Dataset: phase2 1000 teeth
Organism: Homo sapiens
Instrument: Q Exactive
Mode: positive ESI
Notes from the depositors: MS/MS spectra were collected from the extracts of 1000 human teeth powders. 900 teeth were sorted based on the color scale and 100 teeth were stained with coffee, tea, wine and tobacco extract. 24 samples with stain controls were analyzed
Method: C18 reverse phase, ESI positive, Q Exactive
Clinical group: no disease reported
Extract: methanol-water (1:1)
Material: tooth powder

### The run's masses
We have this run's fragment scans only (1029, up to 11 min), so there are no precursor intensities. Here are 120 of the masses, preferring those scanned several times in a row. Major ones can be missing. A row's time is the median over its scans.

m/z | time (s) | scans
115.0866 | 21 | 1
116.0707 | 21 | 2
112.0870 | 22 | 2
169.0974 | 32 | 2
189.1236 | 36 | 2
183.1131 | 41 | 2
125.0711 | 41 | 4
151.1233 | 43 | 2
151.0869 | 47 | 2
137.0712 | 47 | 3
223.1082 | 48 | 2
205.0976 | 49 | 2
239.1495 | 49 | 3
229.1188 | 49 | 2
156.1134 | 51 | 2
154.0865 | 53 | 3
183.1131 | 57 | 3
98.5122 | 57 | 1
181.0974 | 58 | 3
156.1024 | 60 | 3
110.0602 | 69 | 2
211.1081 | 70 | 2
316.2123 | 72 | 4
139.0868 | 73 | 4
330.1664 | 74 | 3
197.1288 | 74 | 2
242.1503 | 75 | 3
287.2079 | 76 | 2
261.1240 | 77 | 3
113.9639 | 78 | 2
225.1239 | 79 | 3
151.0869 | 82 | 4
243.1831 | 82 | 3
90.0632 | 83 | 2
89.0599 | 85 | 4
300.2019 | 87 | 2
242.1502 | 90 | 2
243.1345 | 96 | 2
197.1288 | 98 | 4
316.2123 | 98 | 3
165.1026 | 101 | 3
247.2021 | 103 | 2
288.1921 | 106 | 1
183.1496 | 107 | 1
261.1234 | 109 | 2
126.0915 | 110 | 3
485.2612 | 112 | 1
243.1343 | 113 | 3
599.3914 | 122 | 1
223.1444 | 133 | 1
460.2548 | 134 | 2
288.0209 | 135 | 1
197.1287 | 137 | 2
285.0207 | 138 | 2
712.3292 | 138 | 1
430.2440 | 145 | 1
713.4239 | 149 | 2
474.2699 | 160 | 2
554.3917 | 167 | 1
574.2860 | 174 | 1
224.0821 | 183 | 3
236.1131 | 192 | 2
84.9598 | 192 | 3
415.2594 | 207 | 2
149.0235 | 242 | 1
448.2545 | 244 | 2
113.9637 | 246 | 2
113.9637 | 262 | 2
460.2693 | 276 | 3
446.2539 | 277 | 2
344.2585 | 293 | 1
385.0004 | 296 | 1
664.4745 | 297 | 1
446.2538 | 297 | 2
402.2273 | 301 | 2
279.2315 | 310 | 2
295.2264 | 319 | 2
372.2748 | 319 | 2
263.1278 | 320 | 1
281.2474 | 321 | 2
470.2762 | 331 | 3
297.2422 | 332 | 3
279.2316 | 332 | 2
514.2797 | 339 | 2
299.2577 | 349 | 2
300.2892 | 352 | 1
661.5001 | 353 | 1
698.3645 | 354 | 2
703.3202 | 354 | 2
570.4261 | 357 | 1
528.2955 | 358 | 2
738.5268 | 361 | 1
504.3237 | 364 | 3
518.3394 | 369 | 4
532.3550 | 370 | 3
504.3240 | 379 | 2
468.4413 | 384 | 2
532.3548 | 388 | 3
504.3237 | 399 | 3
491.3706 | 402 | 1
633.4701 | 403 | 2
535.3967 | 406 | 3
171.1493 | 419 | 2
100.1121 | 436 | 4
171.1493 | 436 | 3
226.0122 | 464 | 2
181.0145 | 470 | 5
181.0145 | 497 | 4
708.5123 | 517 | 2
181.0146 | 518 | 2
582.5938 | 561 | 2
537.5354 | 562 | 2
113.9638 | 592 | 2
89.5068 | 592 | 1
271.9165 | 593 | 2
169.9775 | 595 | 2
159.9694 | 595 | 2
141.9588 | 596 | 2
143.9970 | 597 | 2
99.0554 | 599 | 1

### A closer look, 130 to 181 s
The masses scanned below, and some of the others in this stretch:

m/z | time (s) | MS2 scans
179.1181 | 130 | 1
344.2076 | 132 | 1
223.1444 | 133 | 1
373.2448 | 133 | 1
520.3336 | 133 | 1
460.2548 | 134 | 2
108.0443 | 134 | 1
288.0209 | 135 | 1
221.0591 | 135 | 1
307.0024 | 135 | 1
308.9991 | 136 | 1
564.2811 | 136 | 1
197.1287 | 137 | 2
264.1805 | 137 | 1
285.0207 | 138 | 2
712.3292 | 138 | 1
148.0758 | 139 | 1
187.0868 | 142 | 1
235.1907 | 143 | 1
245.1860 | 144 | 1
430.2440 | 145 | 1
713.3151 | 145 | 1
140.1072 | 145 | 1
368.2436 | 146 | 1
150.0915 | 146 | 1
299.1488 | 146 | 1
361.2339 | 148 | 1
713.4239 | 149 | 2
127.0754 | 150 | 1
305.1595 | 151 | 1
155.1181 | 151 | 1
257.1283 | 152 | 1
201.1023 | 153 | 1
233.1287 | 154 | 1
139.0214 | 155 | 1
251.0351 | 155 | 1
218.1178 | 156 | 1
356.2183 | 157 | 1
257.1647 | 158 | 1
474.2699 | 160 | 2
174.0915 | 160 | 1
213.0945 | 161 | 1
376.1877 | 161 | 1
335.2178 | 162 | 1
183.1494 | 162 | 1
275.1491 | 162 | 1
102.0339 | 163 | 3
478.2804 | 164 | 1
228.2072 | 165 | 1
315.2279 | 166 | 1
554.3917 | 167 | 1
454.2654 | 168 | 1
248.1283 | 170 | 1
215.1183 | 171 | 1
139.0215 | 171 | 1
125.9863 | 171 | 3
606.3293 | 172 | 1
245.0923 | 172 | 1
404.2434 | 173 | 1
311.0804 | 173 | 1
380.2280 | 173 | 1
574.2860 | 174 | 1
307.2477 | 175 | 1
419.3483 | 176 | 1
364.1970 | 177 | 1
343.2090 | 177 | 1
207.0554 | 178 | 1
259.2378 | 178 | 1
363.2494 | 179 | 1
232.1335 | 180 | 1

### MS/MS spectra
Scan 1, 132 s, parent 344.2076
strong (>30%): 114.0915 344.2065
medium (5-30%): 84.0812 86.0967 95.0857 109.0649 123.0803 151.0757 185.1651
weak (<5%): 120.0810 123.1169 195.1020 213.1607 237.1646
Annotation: Small ions: 95.0857 C7H11+, 86.0967 C5H12N+, 84.0812 C5H10N+. Possible markers: 86.0967 (leucine or isoleucine immonium).

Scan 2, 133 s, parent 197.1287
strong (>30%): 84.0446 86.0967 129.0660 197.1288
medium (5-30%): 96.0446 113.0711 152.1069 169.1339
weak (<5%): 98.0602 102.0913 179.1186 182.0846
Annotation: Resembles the [M+H]+ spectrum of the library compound (C=CC=CC(=O)NCCCCCN, m/z 183.1492); the precursor differs by +O -H2. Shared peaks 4, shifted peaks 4. That gives C10H16N2O2 ([M+H]+). The formula is firmer than the structure.
Peak formulas, by exact mass:
- 197.1288: C10H17N2O2+ precursor
- 179.1186: C10H15N2O+ loss of H2O
- 169.1339: C9H17N2O+ loss of CO
- 152.1069: C9H14NO+ loss of CH3NO
- 113.0711: C5H9N2O+ loss of C5H8O
- 102.0913: C5H12NO+ loss of C5H5NO
- 98.0602: C5H8NO+ loss of C5H9NO
- 96.0446: C5H6NO+
- 86.0967: C5H12N+
- 84.0446: C4H6NO+

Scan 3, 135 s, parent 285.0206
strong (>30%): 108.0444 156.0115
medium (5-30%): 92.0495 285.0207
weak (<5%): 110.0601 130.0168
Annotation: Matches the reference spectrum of Sulfachloropyridazine. Formula C10H9ClN4O2S, ion [M+H]+, structure Nc1ccc(S(=O)(=O)Nc2ccc(Cl)nn2)cc1. Stereochemistry is not determined. Belongs to Benzenoids / Benzene and substituted derivatives.
Peak formulas, by exact mass:
- 285.0207: C10H10ClN4O2S+ precursor
- 156.0115: C6H6NO2S+ (*S(=O)(=O)c1ccc(N)cc1)
- 130.0168: C4H5ClN3+ (*Nc1ccc(Cl)nn1)
- 110.0601: C6H8NO+
- 108.0444: C6H6NO+
- 92.0495: C6H6N+ (*c1ccc(N)cc1)

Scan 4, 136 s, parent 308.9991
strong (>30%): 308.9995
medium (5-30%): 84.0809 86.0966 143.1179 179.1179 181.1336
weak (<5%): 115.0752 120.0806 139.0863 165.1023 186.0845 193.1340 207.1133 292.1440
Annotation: Small ions: 86.0966 C5H12N+, 84.0809 C5H10N+. Possible markers: 86.0966 (leucine or isoleucine immonium), 84.0809 (lysine or pipecolate immonium).

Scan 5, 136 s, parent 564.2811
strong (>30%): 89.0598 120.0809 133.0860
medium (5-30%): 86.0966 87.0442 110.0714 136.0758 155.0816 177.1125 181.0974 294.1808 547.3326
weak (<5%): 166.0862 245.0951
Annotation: Best ion formula, uncertain: C27H43NNaO10+. The call may need more than this one scan.
Ranked candidates for C27H43NO10 [M+Na]+:
- CC(=O)OC(C)C=CC(=O)NC1CC(C)C(CC=C(C)C=CC2OC(C)(O)C(O)C(O)(CO)C2O)OC1C (0.17)
- something else (0.83)
Peak formulas, by exact mass:
- 177.1125: C8H17O4+
- 166.0862: C9H12NO2+
- 136.0758: C8H10NO+
- 133.0860: C6H13O3+
- 120.0809: C8H10N+
- 89.0598: C4H9O2+
- 87.0442: C4H7O2+
- 86.0966: C5H12N+

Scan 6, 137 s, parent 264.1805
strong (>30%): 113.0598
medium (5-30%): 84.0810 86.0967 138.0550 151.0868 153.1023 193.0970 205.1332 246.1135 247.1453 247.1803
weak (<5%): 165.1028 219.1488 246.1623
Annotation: Small ions: 86.0967 C5H12N+, 84.0810 C5H10N+. Candidate ion formulas, none certain: C12H26NO5+ 0.16.

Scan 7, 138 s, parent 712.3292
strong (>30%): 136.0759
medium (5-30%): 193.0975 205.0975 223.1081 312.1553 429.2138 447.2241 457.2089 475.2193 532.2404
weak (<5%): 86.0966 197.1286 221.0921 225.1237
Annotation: Likely formula C34H45N7O10 ([M+H]+, ion C34H46N7O10+).
Ranked candidates for C34H45N7O10 [M+H]+:
- CC(C)CC(NC(=O)C1CCC(=O)N1)C(=O)NC(CO)C(=O)NC(Cc1ccc(O)cc1)C(=O)NCC(=O)NC(Cc1ccc(O)cc1)C(N)=O (in silico) (0.11)
- CCC(C)C(NC(=O)C1CCC(=O)N1)C(=O)NC(CO)C(=O)NC(Cc1ccc(O)cc1)C(=O)NCC(=O)NC(Cc1ccc(O)cc1)C(N)=O (in silico) (0.03)
- something else (0.86)
Peak formulas, by exact mass:
- 532.2404: C25H34N5O8+
- 475.2193: C23H31N4O7+
- 312.1553: C14H22N3O5+
- 225.1237: C11H17N2O3+
- 223.1081: C11H15N2O3+
- 221.0921: C11H13N2O3+
- 205.0975: C11H13N2O2+
- 197.1286: C10H17N2O2+
- 193.0975: C10H13N2O2+
- 136.0759: C8H10NO+
- 86.0966: C5H12N+

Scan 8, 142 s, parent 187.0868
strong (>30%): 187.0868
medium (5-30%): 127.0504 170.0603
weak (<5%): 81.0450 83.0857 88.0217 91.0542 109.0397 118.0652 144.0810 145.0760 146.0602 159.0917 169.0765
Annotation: Likely formula C11H10N2O ([M+H]+, ion C11H11N2O+).
Peak formulas, by exact mass:
- 187.0868: C11H11N2O+ precursor
- 170.0603: C11H8NO+ loss of NH3
- 169.0765: C11H9N2+ loss of H2O
- 159.0917: C10H11N2+ loss of CO
- 146.0602: C9H8NO+ loss of C2H3N
- 145.0760: C9H9N2+ loss of C2H2O
- 144.0810: C10H10N+ loss of HNCO
- 118.0652: C8H8N+ loss of C3H3NO
- 109.0397: C5H5N2O+ loss of C6H6
- 91.0542: C7H7+ loss of C4H4N2O
- 81.0450: C4H5N2+

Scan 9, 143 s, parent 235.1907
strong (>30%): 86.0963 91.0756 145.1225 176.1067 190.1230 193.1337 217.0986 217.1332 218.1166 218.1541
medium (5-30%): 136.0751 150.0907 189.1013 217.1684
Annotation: Small ions: 91.0756 C4H11O2+, 86.0963 C5H12N+. Possible markers: 86.0963 (leucine or isoleucine immonium).

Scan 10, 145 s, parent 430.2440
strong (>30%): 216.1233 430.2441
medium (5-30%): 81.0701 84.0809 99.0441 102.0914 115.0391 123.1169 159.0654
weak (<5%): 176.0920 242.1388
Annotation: [M+H]+ of C21H35NO8, probably COC(=O)CCC(=O)OCCN1C(C)(C)CC(OC(=O)CCC(=O)OC)CC1(C)C. Likely class: Carboxylic acids and derivatives.
Ranked candidates for C21H35NO8 [M+H]+:
- COC(=O)CCC(=O)OCCN1C(C)(C)CC(OC(=O)CCC(=O)OC)CC1(C)C (0.78)
- something else (0.22)
Peak formulas, by exact mass:
- 430.2441: C21H36NO8+ precursor
- 242.1388: C12H20NO4+
- 216.1233: C10H18NO4+
- 159.0654: C7H11O4+ (*CCOC(=O)CCC(=O)OC)
- 123.1169: C9H15+
- 115.0391: C5H7O3+ (*C(=O)CCC(=O)OC)
- 102.0914: C5H12NO+
- 99.0441: C5H7O2+
- 84.0809: C5H10N+ tetrahydropyridinium (piperidine type)
- 81.0701: C6H9+

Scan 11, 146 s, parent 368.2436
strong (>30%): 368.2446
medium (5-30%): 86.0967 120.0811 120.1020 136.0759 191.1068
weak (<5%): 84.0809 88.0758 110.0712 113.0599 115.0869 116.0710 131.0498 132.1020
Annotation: Best ion formula, uncertain: C20H34NO5+.
Peak formulas, by exact mass:
- 368.2446: C20H34NO5+ precursor
- 191.1068: C12H15O2+
- 136.0759: C8H10NO+
- 132.1020: C6H14NO2+
- 131.0498: C9H7O+
- 120.1020: C5H14NO2+
- 120.0811: C8H10N+
- 116.0710: C5H10NO2+
- 113.0599: C6H9O2+
- 88.0758: C4H10NO+
- 86.0967: C5H12N+
- 84.0809: C5H10N+

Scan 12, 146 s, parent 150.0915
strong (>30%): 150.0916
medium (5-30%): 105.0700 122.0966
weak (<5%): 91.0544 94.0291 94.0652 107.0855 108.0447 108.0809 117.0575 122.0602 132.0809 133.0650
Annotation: Ion formula C9H12NO+; adduct and structure open.
Peak formulas, by exact mass:
- 150.0916: C9H12NO+ precursor
- 133.0650: C9H9O+ loss of NH3
- 132.0809: C9H10N+ loss of H2O
- 122.0966: C8H12N+ loss of CO
- 122.0602: C7H8NO+ loss of C2H4
- 117.0575: C8H7N+•
- 108.0809: C7H10N+ loss of C2H2O
- 108.0447: C6H6NO+ loss of C3H6
- 107.0855: C8H11+ loss of HNCO
- 105.0700: C8H9+ loss of CH3NO
- 94.0652: C6H8N+ loss of C3H4O
- 94.0291: C5H4NO+ loss of C4H8
- 91.0544: C7H7+ loss of C2H5NO

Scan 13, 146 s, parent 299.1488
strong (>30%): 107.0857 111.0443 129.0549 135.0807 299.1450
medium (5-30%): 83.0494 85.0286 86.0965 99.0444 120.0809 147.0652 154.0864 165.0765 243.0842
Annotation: Small ions: 120.0809 C8H10N+, 107.0857 C8H11+, 99.0444 C5H7O2+, 86.0965 C5H12N+, 85.0286 C4H5O2+, 83.0494 C5H7O+. Possible markers: 86.0965 (leucine or isoleucine immonium).

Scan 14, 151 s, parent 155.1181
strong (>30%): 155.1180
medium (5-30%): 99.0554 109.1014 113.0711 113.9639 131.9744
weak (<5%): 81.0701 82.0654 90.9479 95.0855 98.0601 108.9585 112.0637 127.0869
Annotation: Best ion formula, uncertain: C8H15N2O+. This ion alone may not settle the call.

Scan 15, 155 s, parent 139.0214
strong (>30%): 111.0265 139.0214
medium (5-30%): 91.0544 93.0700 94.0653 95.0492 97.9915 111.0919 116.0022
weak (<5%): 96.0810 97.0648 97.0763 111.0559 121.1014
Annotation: Neutral losses: CO to 111.0265. Small ions: 91.0544 C7H7+. Possible markers: 91.0544 (benzyl or tropylium).

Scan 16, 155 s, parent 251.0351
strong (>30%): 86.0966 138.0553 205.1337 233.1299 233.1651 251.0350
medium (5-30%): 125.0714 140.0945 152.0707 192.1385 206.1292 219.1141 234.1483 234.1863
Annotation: Small ions: 125.0714 C6H9N2O+.

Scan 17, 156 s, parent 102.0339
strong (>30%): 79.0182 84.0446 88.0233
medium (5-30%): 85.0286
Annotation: No confident match or formula.

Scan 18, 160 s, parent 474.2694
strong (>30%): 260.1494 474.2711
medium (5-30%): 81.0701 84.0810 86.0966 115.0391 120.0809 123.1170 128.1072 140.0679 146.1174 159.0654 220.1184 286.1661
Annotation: Likely formula C23H39NO9 ([M+H]+, ion C23H40NO9+). Likely class: Carboxylic acids and derivatives.
Ranked candidates for C23H39NO9 [M+H]+:
- COC(=O)CCC(=O)OCCOCCN1C(C)(C)CC(OC(=O)CCC(=O)OC)CC1(C)C (in silico) (0.22)
- something else (0.78)
Peak formulas, by exact mass:
- 474.2711: C23H40NO9+ precursor
- 286.1661: C14H24NO5+
- 260.1494: C12H22NO5+
- 220.1184: C9H18NO5+
- 159.0654: C7H11O4+
- 146.1174: C7H16NO2+
- 128.1072: C7H14NO+
- 123.1170: C9H15+
- 120.0809: C8H10N+
- 115.0391: C5H7O3+
- 86.0966: C5H12N+
- 84.0810: C5H10N+
- 81.0701: C6H9+

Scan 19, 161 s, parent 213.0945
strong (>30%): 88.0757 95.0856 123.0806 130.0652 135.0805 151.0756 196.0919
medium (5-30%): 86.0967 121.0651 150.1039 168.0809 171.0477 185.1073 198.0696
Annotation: Neutral losses: C3H6 to 171.0477. Small ions: 121.0651 C8H9O+, 95.0856 C7H11+, 88.0757 C4H10NO+.

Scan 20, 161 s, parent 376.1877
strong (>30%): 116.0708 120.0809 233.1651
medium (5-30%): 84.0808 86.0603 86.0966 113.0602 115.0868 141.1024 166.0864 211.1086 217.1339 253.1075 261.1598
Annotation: Best ion formula, uncertain: C19H26N3O5+.
Peak formulas, by exact mass:
- 261.1598: C15H21N2O2+
- 253.1075: C13H17O5+
- 233.1651: C14H21N2O+
- 217.1339: C13H17N2O+
- 211.1086: C10H15N2O3+
- 166.0864: C9H12NO2+
- 141.1024: C7H13N2O+
- 120.0809: C8H10N+
- 116.0708: C5H10NO2+
- 115.0868: C5H11N2O+
- 113.0602: C6H9O2+
- 86.0966: C5H12N+
- 86.0603: C4H8NO+
- 84.0808: C5H10N+

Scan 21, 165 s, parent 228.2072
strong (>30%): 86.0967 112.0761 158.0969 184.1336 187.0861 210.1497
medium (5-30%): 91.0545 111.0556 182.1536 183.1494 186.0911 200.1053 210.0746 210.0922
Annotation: Best ion formula, uncertain: C12H26N3O+. A better scan would help confirm this.

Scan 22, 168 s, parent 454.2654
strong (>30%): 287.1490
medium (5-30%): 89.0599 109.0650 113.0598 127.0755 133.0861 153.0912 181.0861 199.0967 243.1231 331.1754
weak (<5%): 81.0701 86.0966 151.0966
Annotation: Likely formula C20H36O10 ([M+NH4]+, ion C20H40NO10+).
Peak formulas, by exact mass:
- 243.1231: C12H19O5+
- 199.0967: C10H15O4+
- 181.0861: C10H13O3+
- 153.0912: C9H13O2+
- 133.0861: C6H13O3+
- 127.0755: C7H11O2+
- 113.0598: C6H9O2+
- 109.0650: C7H9O+
- 89.0599: C4H9O2+

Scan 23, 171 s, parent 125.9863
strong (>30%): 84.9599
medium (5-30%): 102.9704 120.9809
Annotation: Reads as calcium adduct ion (CaC3H4NO2+).

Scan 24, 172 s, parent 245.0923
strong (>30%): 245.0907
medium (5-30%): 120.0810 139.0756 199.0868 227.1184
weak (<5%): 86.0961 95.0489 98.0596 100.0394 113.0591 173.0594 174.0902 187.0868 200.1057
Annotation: Neutral losses: CH2O2 to 199.0868. Small ions: 120.0810 C8H10N+, 100.0394 C4H6NO2+. Possible markers: 120.0810 (phenylalanine immonium).

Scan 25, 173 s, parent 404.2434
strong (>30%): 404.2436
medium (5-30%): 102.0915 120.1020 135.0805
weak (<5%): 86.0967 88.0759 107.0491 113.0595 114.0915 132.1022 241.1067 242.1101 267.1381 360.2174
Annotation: Likely formula C23H33NO5 ([M+H]+, ion C23H34NO5+). Likely class: Benzene and substituted derivatives.
Ranked candidates for C23H33NO5 [M+H]+:
- CC(C)(c1ccc(O)cc1)c1ccc(OCC(O)CN(CCO)CCCO)cc1 (in silico) (0.16)
- something else (0.84)
Peak formulas, by exact mass:
- 404.2436: C23H34NO5+ precursor
- 360.2174: C21H30NO4+ loss of C2H4O
- 241.1067: C12H17O5+
- 135.0805: C9H11O+
- 120.1020: C5H14NO2+
- 114.0915: C6H12NO+
- 113.0595: C6H9O2+
- 107.0491: C7H7O+
- 102.0915: C5H12NO+
- 88.0759: C4H10NO+
- 86.0967: C5H12N+

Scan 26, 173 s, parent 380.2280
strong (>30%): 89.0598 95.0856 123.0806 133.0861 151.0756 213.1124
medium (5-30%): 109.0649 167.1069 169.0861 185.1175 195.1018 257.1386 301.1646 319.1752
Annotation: Likely formula C17H30O8 ([M+NH4]+, ion C17H34NO8+).
Peak formulas, by exact mass:
- 319.1752: C15H27O7+ loss of C2H7NO
- 301.1646: C15H25O6+
- 195.1018: C11H15O3+
- 185.1175: C10H17O3+
- 169.0861: C9H13O3+
- 167.1069: C10H15O2+
- 151.0756: C9H11O2+
- 133.0861: C6H13O3+
- 123.0806: C8H11O+
- 109.0649: C7H9O+
- 95.0856: C7H11+
- 89.0598: C4H9O2+

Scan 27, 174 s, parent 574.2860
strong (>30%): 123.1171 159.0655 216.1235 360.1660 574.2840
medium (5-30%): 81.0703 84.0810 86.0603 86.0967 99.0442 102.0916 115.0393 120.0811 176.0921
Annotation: Best ion formula, uncertain: C27H44NO12+.
Peak formulas, by exact mass:
- 574.2840: C27H44NO12+ precursor
- 360.1660: C16H26NO8+
- 216.1235: C10H18NO4+
- 176.0921: C7H14NO4+
- 159.0655: C7H11O4+
- 123.1171: C9H15+
- 120.0811: C8H10N+
- 115.0393: C5H7O3+
- 102.0916: C5H12NO+
- 99.0442: C5H7O2+
- 86.0967: C5H12N+
- 86.0603: C4H8NO+
- 84.0810: C5H10N+
- 81.0703: C6H9+

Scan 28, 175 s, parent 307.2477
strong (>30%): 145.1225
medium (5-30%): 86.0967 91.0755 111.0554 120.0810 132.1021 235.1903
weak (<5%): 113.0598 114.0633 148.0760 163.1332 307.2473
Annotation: Small ions: 120.0810 C8H10N+, 111.0554 C5H7N2O+, 91.0755 C4H11O2+, 86.0967 C5H12N+. Possible markers: 86.0967 (leucine or isoleucine immonium).

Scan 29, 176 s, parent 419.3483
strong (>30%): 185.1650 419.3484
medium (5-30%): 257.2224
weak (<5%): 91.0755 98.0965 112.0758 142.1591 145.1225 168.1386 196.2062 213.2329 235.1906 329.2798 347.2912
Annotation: Small ions: 142.1591 C9H20N+. Candidate ion formulas, none certain: C22H47N2O5+ 0.35.

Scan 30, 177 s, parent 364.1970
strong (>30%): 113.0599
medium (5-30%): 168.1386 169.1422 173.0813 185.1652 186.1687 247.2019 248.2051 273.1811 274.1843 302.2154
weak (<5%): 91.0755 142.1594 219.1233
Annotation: Likely formula C16H26O8 ([M+NH4]+, ion C16H30NO8+). A better scan would help confirm this.
Ranked candidates for C16H26O8 [M+NH4]+:
- C=C(C)C(=O)OCC(O)COCCOCC(O)COC(=O)C(=C)C (0.15)
- C=C(C)C(=O)COC(O)COCCOCC(O)COC(=O)C(=C)C (0.04)
- CC=CC(=O)OCC(O)COCCOCC(O)COC(=O)C=CC (0.04)
- something else (0.77)
Peak formulas, by exact mass:
- 219.1233: C10H19O5+
- 173.0813: C8H13O4+
- 168.1386: C10H18NO+
- 113.0599: C6H9O2+

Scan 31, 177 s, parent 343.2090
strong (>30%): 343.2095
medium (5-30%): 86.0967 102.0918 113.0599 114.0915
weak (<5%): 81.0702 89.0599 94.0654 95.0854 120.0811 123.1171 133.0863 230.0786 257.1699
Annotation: Small ions: 133.0863 C6H13O3+, 123.1171 C9H15+, 120.0811 C8H10N+, 113.0599 C6H9O2+, 102.0918 C5H12NO+, 95.0854 C7H11+, 94.0654 C6H8N+, 89.0599 C4H9O2+, 86.0967 C5H12N+, 81.0702 C6H9+. Possible markers: 133.0863 (polyethylene glycol unit), 120.0811 (phenylalanine immonium), 89.0599 (polyethylene glycol unit).

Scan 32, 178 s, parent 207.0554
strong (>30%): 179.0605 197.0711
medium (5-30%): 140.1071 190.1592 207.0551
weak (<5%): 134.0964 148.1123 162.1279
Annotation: Tentatively phenazine-1-carboxylic acid, O=C(O)c1cccc2nc3ccccc3nc12 (C13H8N2O2, [M+H-H2O]+). Likely class: Diazanaphthalenes.
Ranked candidates for C13H8N2O2 [M+H-H2O]+:
- phenazine-1-carboxylic acid, O=C(O)c1cccc2nc3ccccc3nc12 (0.68)
- something else (0.32)
Peak formulas, by exact mass:
- 207.0551: C13H7N2O+ precursor
- 179.0605: C12H7N2+ loss of CO

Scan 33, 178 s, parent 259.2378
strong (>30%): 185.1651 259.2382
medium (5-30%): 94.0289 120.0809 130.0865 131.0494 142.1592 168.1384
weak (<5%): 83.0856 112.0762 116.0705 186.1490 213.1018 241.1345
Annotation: Likely formula C14H30N2O2 ([M+H]+, ion C14H31N2O2+).
Ranked candidates for C14H30N2O2 [M+H]+:
- butyl N-[5-(diethylamino)pentan-2-yl]carbamate, CCCCOC(=O)NC(C)CCCN(CC)CC (0.19)
- tert-butyl N-(9-aminononyl)carbamate, CC(C)(C)OC(=O)NCCCCCCCCCN (0.09)
- butyl N-(9-aminononyl)carbamate, CCCCOC(=O)NCCCCCCCCCN (0.04)
- something else (0.68)
Peak formulas, by exact mass:
- 259.2382: C14H31N2O2+ precursor
- 186.1490: C10H20NO2+ loss of C4H11N
- 185.1651: C10H21N2O+ loss of C4H10O
- 142.1592: C9H20N+
- 130.0865: C6H12NO2+
- 120.0809: C8H10N+
- 116.0705: C5H10NO2+
- 112.0762: C6H10NO+
- 83.0856: C6H11+

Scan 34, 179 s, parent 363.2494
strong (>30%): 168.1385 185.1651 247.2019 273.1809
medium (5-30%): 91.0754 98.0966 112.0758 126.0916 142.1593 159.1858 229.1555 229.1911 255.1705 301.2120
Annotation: Best ion formula, uncertain: C17H35N2O6+.
Ranked candidates for C17H34N2O6 [M+H]+:
- COCCOC(=O)NCCC(C)CC(C)(C)CNC(=O)OCCOC (0.14)
- CC1C(OCCCC(=O)NCCCCCCN)OC(CO)C(O)C1O (0.05)
- N,N,N',N'-tetrakis(2-hydroxyethyl)nonanediamide, O=C(CCCCCCCC(=O)N(CCO)CCO)N(CCO)CCO (0.03)
- something else (0.78)
Peak formulas, by exact mass:
- 301.2120: C15H29N2O4+ loss of C2H6O2
- 273.1809: C13H25N2O4+ loss of C4H10O2
- 247.2019: C12H27N2O3+
- 229.1911: C12H25N2O2+
- 229.1555: C11H21N2O3+
- 185.1651: C10H21N2O+
- 168.1385: C10H18NO+
- 159.1858: C9H23N2+
- 142.1593: C9H20N+
- 126.0916: C7H12NO+
- 112.0758: C6H10NO+
- 98.0966: C6H12N+
- 91.0754: C4H11O2+

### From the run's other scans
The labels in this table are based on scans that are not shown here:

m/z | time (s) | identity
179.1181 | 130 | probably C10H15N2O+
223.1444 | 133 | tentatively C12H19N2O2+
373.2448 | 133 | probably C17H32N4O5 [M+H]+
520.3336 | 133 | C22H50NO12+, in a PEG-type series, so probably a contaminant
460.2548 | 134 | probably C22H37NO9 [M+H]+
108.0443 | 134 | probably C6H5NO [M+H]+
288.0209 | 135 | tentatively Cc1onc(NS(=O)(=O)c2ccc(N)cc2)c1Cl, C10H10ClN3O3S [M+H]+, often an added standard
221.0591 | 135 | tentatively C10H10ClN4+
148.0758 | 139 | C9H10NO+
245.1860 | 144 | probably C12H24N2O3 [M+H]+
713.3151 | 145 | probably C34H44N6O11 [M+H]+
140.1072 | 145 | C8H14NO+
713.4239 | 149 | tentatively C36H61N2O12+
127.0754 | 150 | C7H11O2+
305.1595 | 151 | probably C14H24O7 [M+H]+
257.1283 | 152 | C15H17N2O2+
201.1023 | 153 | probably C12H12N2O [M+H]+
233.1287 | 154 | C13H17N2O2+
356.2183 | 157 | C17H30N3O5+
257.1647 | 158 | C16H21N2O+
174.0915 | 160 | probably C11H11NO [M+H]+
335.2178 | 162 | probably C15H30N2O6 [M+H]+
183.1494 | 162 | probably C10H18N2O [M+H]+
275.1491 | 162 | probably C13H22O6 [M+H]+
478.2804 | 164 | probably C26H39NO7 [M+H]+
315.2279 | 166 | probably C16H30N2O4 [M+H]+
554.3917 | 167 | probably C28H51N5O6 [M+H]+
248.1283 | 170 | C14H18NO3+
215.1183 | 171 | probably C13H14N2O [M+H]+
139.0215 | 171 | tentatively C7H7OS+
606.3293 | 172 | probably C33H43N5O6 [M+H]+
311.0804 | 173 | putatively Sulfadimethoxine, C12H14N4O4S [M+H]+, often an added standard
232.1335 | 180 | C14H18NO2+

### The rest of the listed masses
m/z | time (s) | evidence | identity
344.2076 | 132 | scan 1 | unknown
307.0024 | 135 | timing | probably [M+Na]+ of the molecule that gives 285.0207 (putatively Sulfachloropyridazine), often an added standard
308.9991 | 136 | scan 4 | unknown
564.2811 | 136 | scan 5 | tentatively C27H43NNaO10+
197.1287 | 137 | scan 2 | probably C10H16N2O2 [M+H]+
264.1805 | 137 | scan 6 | unknown
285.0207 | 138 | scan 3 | putatively Sulfachloropyridazine, C10H9ClN4O2S [M+H]+, often an added standard
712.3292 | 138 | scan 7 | probably C34H45N7O10 [M+H]+
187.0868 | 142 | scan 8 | probably C11H10N2O [M+H]+
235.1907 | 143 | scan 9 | unknown
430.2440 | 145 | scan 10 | likely COC(=O)CCC(=O)OCCN1C(C)(C)CC(OC(=O)CCC(=O)OC)CC1(C)C, C21H35NO8 [M+H]+, usually a lab contaminant
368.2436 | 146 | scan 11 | tentatively C20H34NO5+
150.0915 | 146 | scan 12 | C9H12NO+
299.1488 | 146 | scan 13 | unknown
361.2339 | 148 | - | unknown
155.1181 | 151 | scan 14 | tentatively C8H15N2O+
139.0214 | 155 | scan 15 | unknown
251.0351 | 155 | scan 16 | unknown
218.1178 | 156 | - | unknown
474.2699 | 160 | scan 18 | probably C23H39NO9 [M+H]+
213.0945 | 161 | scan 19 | unknown
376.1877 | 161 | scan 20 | tentatively C19H26N3O5+
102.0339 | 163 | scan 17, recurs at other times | unknown (perhaps background, or a peak's tail)
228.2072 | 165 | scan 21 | tentatively C12H26N3O+
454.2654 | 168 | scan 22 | probably C20H36O10 [M+NH4]+
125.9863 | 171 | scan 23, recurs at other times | probably a calcium adduct ion (perhaps background, or a peak's tail)
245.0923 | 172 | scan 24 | unknown
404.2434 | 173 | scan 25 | probably C23H33NO5 [M+H]+
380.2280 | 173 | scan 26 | probably C17H30O8 [M+NH4]+
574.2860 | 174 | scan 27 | tentatively C27H44NO12+
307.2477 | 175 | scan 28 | unknown
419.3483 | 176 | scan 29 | unknown
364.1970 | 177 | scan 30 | probably C16H26O8 [M+NH4]+
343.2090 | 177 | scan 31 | unknown
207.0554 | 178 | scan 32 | tentatively phenazine-1-carboxylic acid, C13H8N2O2 [M+H-H2O]+
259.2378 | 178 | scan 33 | probably C14H30N2O2 [M+H]+
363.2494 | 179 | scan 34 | tentatively C17H35N2O6+

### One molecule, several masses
- At 138 s, 2 masses probably come from one molecule, putatively Sulfachloropyridazine (C10H9ClN4O2S), often an added standard: 285.0207 [M+H]+ and 307.0024 [M+Na]+.